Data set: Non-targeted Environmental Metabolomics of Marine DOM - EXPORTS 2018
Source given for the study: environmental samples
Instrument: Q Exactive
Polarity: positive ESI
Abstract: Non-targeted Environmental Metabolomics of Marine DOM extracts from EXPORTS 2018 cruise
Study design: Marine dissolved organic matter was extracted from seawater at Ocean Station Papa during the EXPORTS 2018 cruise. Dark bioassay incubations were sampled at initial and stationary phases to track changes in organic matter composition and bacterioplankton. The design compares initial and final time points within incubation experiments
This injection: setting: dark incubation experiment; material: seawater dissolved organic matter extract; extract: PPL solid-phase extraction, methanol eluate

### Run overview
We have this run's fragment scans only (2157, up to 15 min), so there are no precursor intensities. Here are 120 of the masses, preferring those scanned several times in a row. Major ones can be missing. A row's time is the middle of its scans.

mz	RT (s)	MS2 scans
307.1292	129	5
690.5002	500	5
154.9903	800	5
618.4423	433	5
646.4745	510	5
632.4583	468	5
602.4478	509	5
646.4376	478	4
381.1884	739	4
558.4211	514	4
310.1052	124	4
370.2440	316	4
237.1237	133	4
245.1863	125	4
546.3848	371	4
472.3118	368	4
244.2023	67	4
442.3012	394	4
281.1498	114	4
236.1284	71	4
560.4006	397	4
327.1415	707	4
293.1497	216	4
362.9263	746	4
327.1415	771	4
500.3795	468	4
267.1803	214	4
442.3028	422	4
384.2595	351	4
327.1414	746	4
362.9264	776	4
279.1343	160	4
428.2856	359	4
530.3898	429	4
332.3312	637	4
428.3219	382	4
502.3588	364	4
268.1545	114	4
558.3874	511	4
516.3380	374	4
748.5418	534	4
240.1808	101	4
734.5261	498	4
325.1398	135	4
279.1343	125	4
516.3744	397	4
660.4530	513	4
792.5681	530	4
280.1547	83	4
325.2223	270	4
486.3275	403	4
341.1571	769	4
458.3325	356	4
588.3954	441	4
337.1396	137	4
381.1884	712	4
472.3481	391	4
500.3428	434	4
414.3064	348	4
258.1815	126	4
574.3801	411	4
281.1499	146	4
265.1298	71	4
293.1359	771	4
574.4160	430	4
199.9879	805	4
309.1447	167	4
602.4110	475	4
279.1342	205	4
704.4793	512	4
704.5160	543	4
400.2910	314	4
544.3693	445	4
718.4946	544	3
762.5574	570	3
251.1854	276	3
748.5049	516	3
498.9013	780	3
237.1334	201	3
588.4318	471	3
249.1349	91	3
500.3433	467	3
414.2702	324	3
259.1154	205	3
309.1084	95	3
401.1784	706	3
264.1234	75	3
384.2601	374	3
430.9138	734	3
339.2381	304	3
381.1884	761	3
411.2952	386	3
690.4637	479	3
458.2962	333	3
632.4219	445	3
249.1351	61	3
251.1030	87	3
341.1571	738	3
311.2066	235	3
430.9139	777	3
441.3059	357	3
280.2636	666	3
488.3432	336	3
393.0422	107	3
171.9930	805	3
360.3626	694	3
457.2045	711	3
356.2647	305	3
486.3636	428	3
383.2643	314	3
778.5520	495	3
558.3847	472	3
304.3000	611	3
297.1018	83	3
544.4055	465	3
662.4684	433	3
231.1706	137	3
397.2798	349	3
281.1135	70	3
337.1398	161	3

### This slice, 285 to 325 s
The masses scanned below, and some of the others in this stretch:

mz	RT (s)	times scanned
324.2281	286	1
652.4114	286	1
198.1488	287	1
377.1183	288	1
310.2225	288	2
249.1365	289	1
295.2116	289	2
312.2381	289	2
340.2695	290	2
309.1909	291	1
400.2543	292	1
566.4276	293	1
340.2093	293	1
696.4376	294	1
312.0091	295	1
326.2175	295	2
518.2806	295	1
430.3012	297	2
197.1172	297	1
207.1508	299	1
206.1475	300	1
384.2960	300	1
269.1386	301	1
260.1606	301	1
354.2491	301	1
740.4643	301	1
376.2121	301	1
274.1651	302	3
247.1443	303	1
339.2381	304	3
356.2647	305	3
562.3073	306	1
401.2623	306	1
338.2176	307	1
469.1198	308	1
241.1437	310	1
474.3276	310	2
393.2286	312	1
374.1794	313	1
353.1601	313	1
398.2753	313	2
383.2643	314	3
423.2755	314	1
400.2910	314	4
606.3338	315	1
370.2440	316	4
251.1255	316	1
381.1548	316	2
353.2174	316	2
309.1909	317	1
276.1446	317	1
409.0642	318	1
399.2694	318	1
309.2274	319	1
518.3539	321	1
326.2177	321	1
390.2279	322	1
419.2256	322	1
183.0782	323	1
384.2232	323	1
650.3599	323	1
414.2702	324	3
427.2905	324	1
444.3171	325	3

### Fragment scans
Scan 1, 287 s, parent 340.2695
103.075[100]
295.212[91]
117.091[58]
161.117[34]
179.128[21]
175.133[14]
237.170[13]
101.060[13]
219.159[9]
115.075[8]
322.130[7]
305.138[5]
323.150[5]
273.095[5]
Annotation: Tentative composition C16H38NO6+. Estimated probability 0.53.
Assigned peaks: 101.060 C5H9O2+ | 103.075 C5H11O2+ | 115.075 C6H11O2+ | 117.091 C6H13O2+ | 161.117 C8H17O3+ | 175.133 C9H19O3+ | 179.128 C8H19O4+ | 237.170 C11H25O5+ | 295.212 C14H31O6+

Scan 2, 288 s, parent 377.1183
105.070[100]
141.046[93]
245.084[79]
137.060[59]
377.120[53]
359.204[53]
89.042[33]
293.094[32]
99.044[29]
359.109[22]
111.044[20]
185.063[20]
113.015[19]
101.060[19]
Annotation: Neutral losses: H2O to 359.109. By mass alone: 137.060 C8H9O2+, 111.044 C6H7O2+, 105.070 C8H9+, 101.060 C5H9O2+, 99.044 C5H7O2+. No confident formula. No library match.

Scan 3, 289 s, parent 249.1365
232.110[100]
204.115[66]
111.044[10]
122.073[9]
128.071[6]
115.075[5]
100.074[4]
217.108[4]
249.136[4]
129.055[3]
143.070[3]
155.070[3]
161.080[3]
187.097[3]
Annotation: Ion C11H22ClN2O2+, likely [M+H]+ of C11H21ClN2O2; structure open. Estimated probability 0.87.
Chance of each structure for C11H21ClN2O2 [M+H]+: NC(=O)CCCCC(=O)NCCCCCCl (in silico), p=21% | none of these, p=79%
Assigned peaks: 111.044 C6H7O2+ | 115.075 C6H11O2+ | 122.073 C5H13ClN+ | 128.071 C6H10NO2+ | 204.115 C10H19ClNO+ | 232.110 C11H19ClNO2+ | 249.136 precursor

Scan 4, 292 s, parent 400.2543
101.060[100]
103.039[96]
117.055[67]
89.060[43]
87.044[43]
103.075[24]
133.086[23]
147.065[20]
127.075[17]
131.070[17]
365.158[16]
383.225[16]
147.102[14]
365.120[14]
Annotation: Tentative composition C17H38NO9+. Estimated probability 0.56.
Assigned peaks: 87.044 C4H7O2+ | 89.060 C4H9O2+ | 101.060 C5H9O2+ | 103.039 C4H7O3+ | 103.075 C5H11O2+ | 117.055 C5H9O3+ | 127.075 C7H11O2+ | 131.070 C6H11O3+ | 133.086 C6H13O3+ | 147.065 C6H11O4+ | 147.102 C7H15O3+

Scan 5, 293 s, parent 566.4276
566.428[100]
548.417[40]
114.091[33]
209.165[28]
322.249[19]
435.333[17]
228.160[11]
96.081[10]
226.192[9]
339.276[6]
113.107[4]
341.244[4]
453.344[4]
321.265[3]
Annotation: [M+H]+ of C30H55N5O5; best candidate, uncertain: O=C1CCCCCNC(=O)CCCCCNC(=O)CCCCCNC(=O)CCCCCNC(=O)CCCCCN1. Estimated probability 0.58.
Chance of each structure for C30H55N5O5 [M+H]+: O=C1CCCCCNC(=O)CCCCCNC(=O)CCCCCNC(=O)CCCCCNC(=O)CCCCCN1, p=58% | none of these, p=42%
Assigned peaks: 96.081 C6H10N+ | 113.107 C6H13N2+ | 114.091 C6H12NO+ | 209.165 C12H21N2O+ | 226.192 C12H24N3O+ | 228.160 C12H22NO3+ | 322.249 C18H32N3O2+ | 339.276 C18H35N4O2+ | 341.244 C18H33N2O4+ | 435.333 C24H43N4O3+ | 453.344 C24H45N4O4+ | 548.417 C30H54N5O4+ | 566.428 precursor

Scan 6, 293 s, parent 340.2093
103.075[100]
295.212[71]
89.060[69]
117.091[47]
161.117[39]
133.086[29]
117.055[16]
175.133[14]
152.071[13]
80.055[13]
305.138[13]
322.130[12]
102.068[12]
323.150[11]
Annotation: By mass alone: 161.117 C8H17O3+, 133.086 C6H13O3+, 117.091 C6H13O2+, 117.055 C5H9O3+, 103.075 C5H11O2+, 89.060 C4H9O2+. No confident formula. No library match.

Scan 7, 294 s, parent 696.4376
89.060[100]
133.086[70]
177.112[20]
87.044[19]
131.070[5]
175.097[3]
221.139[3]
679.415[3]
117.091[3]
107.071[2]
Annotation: Likely HO-PEG15-OH, OCCOCCOCCOCCOCCOCCOCCOCCOCCOCCOCCOCCOCCOCCOCCO (C30H62O16, [M+NH4]+). Estimated probability 0.89.
Chance of each structure for C30H62O16 [M+NH4]+: HO-PEG15-OH, OCCOCCOCCOCCOCCOCCOCCOCCOCCOCCOCCOCCOCCOCCOCCO, p=89% | none of these, p=11%
Assigned peaks: 87.044 C4H7O2+ | 89.060 C4H9O2+ | 131.070 C6H11O3+ | 133.086 C6H13O3+ | 177.112 C8H17O4+

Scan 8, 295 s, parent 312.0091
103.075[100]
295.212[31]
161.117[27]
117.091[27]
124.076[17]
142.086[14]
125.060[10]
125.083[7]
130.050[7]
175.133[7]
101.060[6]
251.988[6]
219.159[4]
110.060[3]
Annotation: By mass alone: 103.075 C5H11O2+, 101.060 C5H9O2+. No confident formula. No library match.

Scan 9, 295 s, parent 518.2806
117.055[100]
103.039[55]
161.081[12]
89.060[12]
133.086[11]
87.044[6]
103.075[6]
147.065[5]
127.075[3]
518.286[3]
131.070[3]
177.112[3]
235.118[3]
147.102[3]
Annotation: [M+NH4]+ of C21H40O13; best candidate, uncertain: COC(=O)COCCOCCOCCOCCOCCOCCOCCOCCOCC(=O)O. Estimated probability 0.67.
Chance of each structure for C21H40O13 [M+NH4]+: COC(=O)COCCOCCOCCOCCOCCOCCOCCOCCOCC(=O)O, p=67% | none of these, p=33%
Assigned peaks: 87.044 C4H7O2+ | 89.060 C4H9O2+ | 103.039 C4H7O3+ | 103.075 C5H11O2+ | 117.055 C5H9O3+ | 133.086 C6H13O3+ | 147.065 C6H11O4+ | 161.081 C7H13O4+ | 518.286 precursor

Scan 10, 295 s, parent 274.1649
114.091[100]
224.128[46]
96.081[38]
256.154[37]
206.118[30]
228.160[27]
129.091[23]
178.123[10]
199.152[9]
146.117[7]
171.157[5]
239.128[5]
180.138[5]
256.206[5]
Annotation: [M+H]+ of C13H23NO5; best candidate, uncertain: 6-[(6-methoxy-6-oxohexyl)amino]-6-oxohexanoic acid, COC(=O)CCCCCNC(=O)CCCCC(=O)O. Estimated probability 0.67.
Chance of each structure for C13H23NO5 [M+H]+: 6-[(6-methoxy-6-oxohexyl)amino]-6-oxohexanoic acid, COC(=O)CCCCCNC(=O)CCCCC(=O)O, p=67% | none of these, p=33%
Assigned peaks: 96.081 C6H10N+ | 114.091 C6H12NO+ | 129.091 C7H13O2+ | 146.117 C7H16NO2+ | 178.123 C11H16NO+ | 180.138 C11H18NO+ | 206.118 C12H16NO2+ | 224.128 C12H18NO3+ | 228.160 C12H22NO3+ | 239.128 C13H19O4+ | 256.154 C13H22NO4+

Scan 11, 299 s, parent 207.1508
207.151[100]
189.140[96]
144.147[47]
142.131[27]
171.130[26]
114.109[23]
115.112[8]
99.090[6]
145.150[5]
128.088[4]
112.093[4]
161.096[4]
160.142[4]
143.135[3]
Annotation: Neutral losses: H2O to 189.140, 2 H2O to 171.130. No confident formula. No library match.

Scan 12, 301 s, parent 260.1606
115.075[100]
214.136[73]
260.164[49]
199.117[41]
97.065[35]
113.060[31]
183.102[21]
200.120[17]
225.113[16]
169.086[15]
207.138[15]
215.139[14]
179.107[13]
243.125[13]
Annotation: By mass alone: 169.086 C9H13O3+, 115.075 C6H11O2+, 113.060 C6H9O2+, 97.065 C6H9O+. No confident formula. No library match.

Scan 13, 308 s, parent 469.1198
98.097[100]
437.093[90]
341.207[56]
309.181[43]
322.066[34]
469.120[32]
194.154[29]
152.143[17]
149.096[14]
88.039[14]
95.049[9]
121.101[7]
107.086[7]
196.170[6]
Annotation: Neutral losses: CH4O to 437.093. By mass alone: 152.143 C10H18N+, 149.096 C10H13O+, 121.101 C9H13+, 107.086 C8H11+, 98.097 C6H12N+, 95.049 C6H7O+, 88.039 C3H6NO2+. No confident formula. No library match.

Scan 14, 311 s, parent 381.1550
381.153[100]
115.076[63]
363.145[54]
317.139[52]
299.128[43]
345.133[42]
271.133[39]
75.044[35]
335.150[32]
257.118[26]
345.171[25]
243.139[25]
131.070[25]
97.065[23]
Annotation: Composition C19H25O8+; not identified further. Estimated probability 0.95.
Assigned peaks: 75.044 C3H7O2+ | 97.065 C6H9O+ | 115.076 C6H11O2+ | 131.070 C6H11O3+ | 243.139 C16H19O2+ | 257.118 C16H17O3+ | 271.133 C17H19O3+ | 299.128 C18H19O4+ | 317.139 C18H21O5+ | 335.150 C18H23O6+ | 345.133 C19H21O6+ | 363.145 C19H23O7+ | 381.153 precursor

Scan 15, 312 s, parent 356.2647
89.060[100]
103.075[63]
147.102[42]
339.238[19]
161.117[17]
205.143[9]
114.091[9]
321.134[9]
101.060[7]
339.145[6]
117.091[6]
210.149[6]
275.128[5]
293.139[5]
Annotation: Ion C16H38NO7+, likely [M+NH4]+ of C16H34O7; structure open. Estimated probability 0.95. Class: Organooxygen compounds.
Assigned peaks: 89.060 C4H9O2+ | 101.060 C5H9O2+ | 103.075 C5H11O2+ | 117.091 C6H13O2+ | 147.102 C7H15O3+ | 161.117 C8H17O3+ | 339.238 C16H35O7+

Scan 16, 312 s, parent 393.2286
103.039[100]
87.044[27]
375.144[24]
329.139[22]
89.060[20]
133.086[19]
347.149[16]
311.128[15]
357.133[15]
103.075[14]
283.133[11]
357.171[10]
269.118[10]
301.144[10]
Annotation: By mass alone: 133.086 C6H13O3+, 103.075 C5H11O2+, 103.039 C4H7O3+, 89.060 C4H9O2+, 87.044 C4H7O2+. No confident formula. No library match.

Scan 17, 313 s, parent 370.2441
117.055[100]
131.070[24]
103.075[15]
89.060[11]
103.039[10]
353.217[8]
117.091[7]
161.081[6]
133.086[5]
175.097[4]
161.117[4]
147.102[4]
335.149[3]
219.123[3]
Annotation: Ion C16H36NO8+, likely [M+NH4]+ of C16H32O8; structure open. Estimated probability 0.97.
Assigned peaks: 89.060 C4H9O2+ | 103.039 C4H7O3+ | 103.075 C5H11O2+ | 117.055 C5H9O3+ | 117.091 C6H13O2+ | 131.070 C6H11O3+ | 133.086 C6H13O3+ | 161.081 C7H13O4+ | 175.097 C8H15O4+ | 353.217 C16H33O8+

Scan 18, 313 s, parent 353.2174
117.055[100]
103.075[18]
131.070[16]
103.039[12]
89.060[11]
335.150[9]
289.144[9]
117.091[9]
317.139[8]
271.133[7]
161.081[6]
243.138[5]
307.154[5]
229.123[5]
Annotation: Comes out with scan 17, and together they fit one molecule, C16H32O8, as [M+NH4]+ there and [M+H]+ here. The ion is then C16H33O8+.
Assigned peaks: 89.060 C4H9O2+ | 103.039 C4H7O3+ | 103.075 C5H11O2+ | 117.055 C5H9O3+ | 117.091 C6H13O2+ | 131.070 C6H11O3+ | 161.081 C7H13O4+

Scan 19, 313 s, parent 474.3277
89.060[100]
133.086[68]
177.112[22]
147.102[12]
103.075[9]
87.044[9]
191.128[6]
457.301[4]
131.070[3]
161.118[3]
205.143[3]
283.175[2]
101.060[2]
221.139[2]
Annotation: Ion C21H48NO10+, likely [M+NH4]+ of C21H44O10; structure open. Estimated probability 0.96.
Chance of each structure for C21H44O10 [M+NH4]+: CCOCCOCCOCCOCCOCCOCCOCCOCCOCCOC, p=12% | none of these, p=88%
Assigned peaks: 87.044 C4H7O2+ | 89.060 C4H9O2+ | 103.075 C5H11O2+ | 133.086 C6H13O3+ | 147.102 C7H15O3+ | 177.112 C8H17O4+ | 191.128 C9H19O4+

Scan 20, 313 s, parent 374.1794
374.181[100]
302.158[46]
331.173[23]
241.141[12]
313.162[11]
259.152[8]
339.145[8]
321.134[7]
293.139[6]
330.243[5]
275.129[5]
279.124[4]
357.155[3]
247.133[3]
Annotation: Neutral losses: HNCO to 331.173. No confident formula. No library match.

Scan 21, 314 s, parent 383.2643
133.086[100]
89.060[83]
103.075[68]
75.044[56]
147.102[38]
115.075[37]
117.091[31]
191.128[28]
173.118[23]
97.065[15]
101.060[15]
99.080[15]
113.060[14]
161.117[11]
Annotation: Tentative composition C18H39O8+. A better scan would help confirm this. Estimated probability 0.74.
Assigned peaks: 75.044 C3H7O2+ | 89.060 C4H9O2+ | 97.065 C6H9O+ | 99.080 C6H11O+ | 101.060 C5H9O2+ | 103.075 C5H11O2+ | 113.060 C6H9O2+ | 115.075 C6H11O2+ | 117.091 C6H13O2+ | 133.086 C6H13O3+ | 147.102 C7H15O3+ | 161.117 C8H17O3+ | 173.118 C9H17O3+ | 191.128 C9H19O4+

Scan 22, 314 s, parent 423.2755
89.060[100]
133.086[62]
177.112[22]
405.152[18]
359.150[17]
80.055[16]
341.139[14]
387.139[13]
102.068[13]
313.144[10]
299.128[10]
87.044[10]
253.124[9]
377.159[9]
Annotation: By mass alone: 133.086 C6H13O3+, 89.060 C4H9O2+, 87.044 C4H7O2+. No confident formula. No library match.

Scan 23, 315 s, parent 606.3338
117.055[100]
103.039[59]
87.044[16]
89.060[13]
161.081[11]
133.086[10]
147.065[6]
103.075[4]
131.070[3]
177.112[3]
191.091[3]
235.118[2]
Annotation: Likely COC(=O)COCCOCCOCCOCCOCCOCCOCCOCCOCCOCCOCC(=O)O (C25H48O15, [M+NH4]+). Estimated probability 0.71.
Chance of each structure for C25H48O15 [M+NH4]+: COC(=O)COCCOCCOCCOCCOCCOCCOCCOCCOCCOCCOCC(=O)O, p=71% | none of these, p=29%
Assigned peaks: 87.044 C4H7O2+ | 89.060 C4H9O2+ | 103.039 C4H7O3+ | 117.055 C5H9O3+ | 133.086 C6H13O3+ | 147.065 C6H11O4+ | 161.081 C7H13O4+

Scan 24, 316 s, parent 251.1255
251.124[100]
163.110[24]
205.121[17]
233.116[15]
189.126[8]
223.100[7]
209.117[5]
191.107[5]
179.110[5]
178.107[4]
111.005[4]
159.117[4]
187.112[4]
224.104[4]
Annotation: Tentative composition C12H20NaO4+. A better scan would help confirm this.

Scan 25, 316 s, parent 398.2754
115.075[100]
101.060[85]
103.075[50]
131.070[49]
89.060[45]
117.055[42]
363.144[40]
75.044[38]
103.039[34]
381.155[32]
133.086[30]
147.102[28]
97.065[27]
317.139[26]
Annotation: Ion C18H40NO8+, likely [M+NH4]+ of C18H36O8; structure open. Estimated probability 0.94.
Assigned peaks: 75.044 C3H7O2+ | 89.060 C4H9O2+ | 97.065 C6H9O+ | 101.060 C5H9O2+ | 103.039 C4H7O3+ | 103.075 C5H11O2+ | 115.075 C6H11O2+ | 117.055 C5H9O3+ | 131.070 C6H11O3+ | 133.086 C6H13O3+ | 147.102 C7H15O3+

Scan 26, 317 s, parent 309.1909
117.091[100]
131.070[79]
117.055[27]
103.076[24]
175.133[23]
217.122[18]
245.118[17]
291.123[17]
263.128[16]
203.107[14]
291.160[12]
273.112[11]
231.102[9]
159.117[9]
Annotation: Ion C14H29O7+, likely [M+H]+ of C14H28O7; structure open. Estimated probability 0.71.
Assigned peaks: 103.076 C5H11O2+ | 117.055 C5H9O3+ | 117.091 C6H13O2+ | 131.070 C6H11O3+ | 159.117 C12H15+ | 175.133 C9H19O3+

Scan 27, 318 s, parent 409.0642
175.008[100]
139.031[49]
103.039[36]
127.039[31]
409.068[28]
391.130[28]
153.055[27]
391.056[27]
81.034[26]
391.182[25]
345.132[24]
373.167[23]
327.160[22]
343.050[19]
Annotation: By mass alone: 153.055 C8H9O3+, 127.039 C6H7O3+, 103.039 C4H7O3+, 81.034 C5H5O+. No confident formula. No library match.

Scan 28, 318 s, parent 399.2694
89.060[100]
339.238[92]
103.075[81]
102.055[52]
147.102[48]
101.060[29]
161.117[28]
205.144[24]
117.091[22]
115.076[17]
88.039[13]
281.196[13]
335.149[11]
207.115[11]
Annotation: By mass alone: 161.117 C8H17O3+, 147.102 C7H15O3+, 117.091 C6H13O2+, 115.076 C6H11O2+, 103.075 C5H11O2+, 102.055 C4H8NO2+, 101.060 C5H9O2+, 89.060 C4H9O2+, 88.039 C3H6NO2+. No confident formula. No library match.

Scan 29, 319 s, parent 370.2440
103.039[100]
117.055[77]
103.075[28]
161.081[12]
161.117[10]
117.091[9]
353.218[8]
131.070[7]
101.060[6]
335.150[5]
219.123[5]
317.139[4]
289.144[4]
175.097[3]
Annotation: Ion C16H36NO8+, likely [M+NH4]+ of C16H32O8; structure open. Estimated probability 0.97.
Assigned peaks: 101.060 C5H9O2+ | 103.039 C4H7O3+ | 103.075 C5H11O2+ | 117.055 C5H9O3+ | 117.091 C6H13O2+ | 131.070 C6H11O3+ | 161.081 C7H13O4+ | 161.117 C8H17O3+ | 353.218 C16H33O8+

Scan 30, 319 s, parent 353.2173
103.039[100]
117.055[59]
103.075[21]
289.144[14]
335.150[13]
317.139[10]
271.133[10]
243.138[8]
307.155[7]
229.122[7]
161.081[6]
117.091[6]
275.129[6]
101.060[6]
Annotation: Elutes with scan 17, and the two masses fit one molecule, C16H32O8, as [M+NH4]+ there and [M+H]+ here. So this ion is probably C16H33O8+.
Assigned peaks: 101.060 C5H9O2+ | 103.039 C4H7O3+ | 103.075 C5H11O2+ | 117.055 C5H9O3+ | 117.091 C6H13O2+ | 161.081 C7H13O4+

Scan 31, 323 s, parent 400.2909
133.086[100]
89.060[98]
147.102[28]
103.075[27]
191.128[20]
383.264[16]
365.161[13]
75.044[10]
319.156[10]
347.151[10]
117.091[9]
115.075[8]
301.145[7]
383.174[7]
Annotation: Ion C18H42NO8+, likely [M+NH4]+ of C18H38O8; structure open. Estimated probability 0.94.
Assigned peaks: 75.044 C3H7O2+ | 89.060 C4H9O2+ | 103.075 C5H11O2+ | 115.075 C6H11O2+ | 117.091 C6H13O2+ | 133.086 C6H13O3+ | 147.102 C7H15O3+ | 191.128 C9H19O4+ | 383.264 C18H39O8+

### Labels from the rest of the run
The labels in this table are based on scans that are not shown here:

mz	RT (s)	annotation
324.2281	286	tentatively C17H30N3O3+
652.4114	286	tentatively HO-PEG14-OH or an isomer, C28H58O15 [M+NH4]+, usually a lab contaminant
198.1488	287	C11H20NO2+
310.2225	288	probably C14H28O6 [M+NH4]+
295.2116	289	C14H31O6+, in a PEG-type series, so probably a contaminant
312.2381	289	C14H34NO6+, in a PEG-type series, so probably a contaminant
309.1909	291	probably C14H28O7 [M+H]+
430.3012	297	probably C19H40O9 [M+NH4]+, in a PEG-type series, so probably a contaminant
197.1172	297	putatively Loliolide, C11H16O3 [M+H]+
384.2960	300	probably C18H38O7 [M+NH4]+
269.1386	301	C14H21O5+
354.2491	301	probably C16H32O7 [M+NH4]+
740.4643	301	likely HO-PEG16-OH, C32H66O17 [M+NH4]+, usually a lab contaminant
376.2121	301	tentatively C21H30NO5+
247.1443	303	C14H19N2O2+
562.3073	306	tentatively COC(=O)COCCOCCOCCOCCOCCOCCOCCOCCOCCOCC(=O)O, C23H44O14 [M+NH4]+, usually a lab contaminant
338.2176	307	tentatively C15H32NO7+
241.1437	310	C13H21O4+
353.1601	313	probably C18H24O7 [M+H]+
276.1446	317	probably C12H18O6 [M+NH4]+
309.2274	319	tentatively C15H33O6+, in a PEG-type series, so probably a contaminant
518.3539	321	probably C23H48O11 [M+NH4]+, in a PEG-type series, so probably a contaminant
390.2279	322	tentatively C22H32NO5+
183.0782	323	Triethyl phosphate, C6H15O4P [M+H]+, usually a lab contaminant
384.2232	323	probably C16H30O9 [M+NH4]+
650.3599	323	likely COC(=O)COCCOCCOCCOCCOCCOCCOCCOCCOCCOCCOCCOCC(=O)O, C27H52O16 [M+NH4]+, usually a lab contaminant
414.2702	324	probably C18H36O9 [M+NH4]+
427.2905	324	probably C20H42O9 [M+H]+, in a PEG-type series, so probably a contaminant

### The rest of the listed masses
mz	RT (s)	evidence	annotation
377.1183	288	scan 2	unlabelled
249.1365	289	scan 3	probably C11H21ClN2O2 [M+H]+
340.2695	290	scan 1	tentatively C16H38NO6+
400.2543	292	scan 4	tentatively C17H38NO9+
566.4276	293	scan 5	tentatively O=C1CCCCCNC(=O)CCCCCNC(=O)CCCCCNC(=O)CCCCCNC(=O)CCCCCN1, C30H55N5O5 [M+H]+, usually a lab contaminant
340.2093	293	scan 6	unlabelled
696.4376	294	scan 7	likely HO-PEG15-OH, C30H62O16 [M+NH4]+, usually a lab contaminant
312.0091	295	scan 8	unlabelled
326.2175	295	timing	probably [M+NH4]+ of the molecule that gives 309.1909 (C14H28O7)
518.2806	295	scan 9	tentatively COC(=O)COCCOCCOCCOCCOCCOCCOCCOCCOCC(=O)O, C21H40O13 [M+NH4]+, usually a lab contaminant
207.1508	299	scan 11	unlabelled
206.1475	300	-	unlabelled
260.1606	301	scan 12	unlabelled
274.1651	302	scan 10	tentatively 6-[(6-methoxy-6-oxohexyl)amino]-6-oxohexanoic acid, C13H23NO5 [M+H]+, usually a lab contaminant
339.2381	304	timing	probably [M+H]+ of the molecule that gives 356.2647 (C16H34O7), in a PEG-type series, so probably a contaminant
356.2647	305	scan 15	probably C16H34O7 [M+NH4]+, in a PEG-type series, so probably a contaminant
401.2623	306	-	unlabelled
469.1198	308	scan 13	unlabelled
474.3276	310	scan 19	probably C21H44O10 [M+NH4]+, in a PEG-type series, so probably a contaminant
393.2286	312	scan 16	unlabelled
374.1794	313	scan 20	unlabelled
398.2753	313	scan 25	probably C18H36O8 [M+NH4]+
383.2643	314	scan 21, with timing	probably [M+H]+ of the molecule that gives 400.2910 (C18H38O8), in a PEG-type series, so probably a contaminant
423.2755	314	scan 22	unlabelled
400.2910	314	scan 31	probably C18H38O8 [M+NH4]+, in a PEG-type series, so probably a contaminant
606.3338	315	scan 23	likely COC(=O)COCCOCCOCCOCCOCCOCCOCCOCCOCCOCCOCC(=O)O, C25H48O15 [M+NH4]+, usually a lab contaminant
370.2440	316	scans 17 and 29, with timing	probably [M+NH4]+ of the molecule that gives 353.2174 (C16H32O8)
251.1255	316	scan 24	tentatively C12H20NaO4+
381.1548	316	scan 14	C19H25O8+
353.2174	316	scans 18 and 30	probably C16H32O8 [M+H]+
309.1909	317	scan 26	probably C14H28O7 [M+H]+
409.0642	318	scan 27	unlabelled
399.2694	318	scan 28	unlabelled
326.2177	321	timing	probably [M+NH4]+ of the molecule that gives 309.1909 (C14H28O7)
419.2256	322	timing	probably [M+Na]+ of the molecule that gives 414.2702 (C18H36O9)
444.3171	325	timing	probably [M+NH4]+ of the molecule that gives 427.2905 (C20H42O9), in a PEG-type series, so probably a contaminant

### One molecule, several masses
- At 291 s, 2 masses probably come from one molecule, C14H28O7: 309.1909 [M+H]+ and 326.2175 [M+NH4]+.
- At 305 s, 2 masses probably come from one molecule, C16H34O7, in a PEG-type series, so probably a contaminant: 356.2647 [M+NH4]+ and 339.2381 [M+H]+.
- At 314 s, 2 masses probably come from one molecule, C18H38O8, in a PEG-type series, so probably a contaminant: 400.2910 [M+NH4]+ and 383.2643 [M+H]+.
- At 316 s, 2 masses probably come from one molecule, C16H32O8: 353.2174 [M+H]+ and 370.2440 [M+NH4]+.
- At 317 s, 2 masses probably come from one molecule, C14H28O7: 309.1909 [M+H]+ and 326.2177 [M+NH4]+.
- At 324 s, 2 masses probably come from one molecule, C18H36O9: 414.2702 [M+NH4]+ and 419.2256 [M+Na]+.
- At 324 s, 2 masses probably come from one molecule, C20H42O9, in a PEG-type series, so probably a contaminant: 427.2905 [M+H]+ and 444.3171 [M+NH4]+.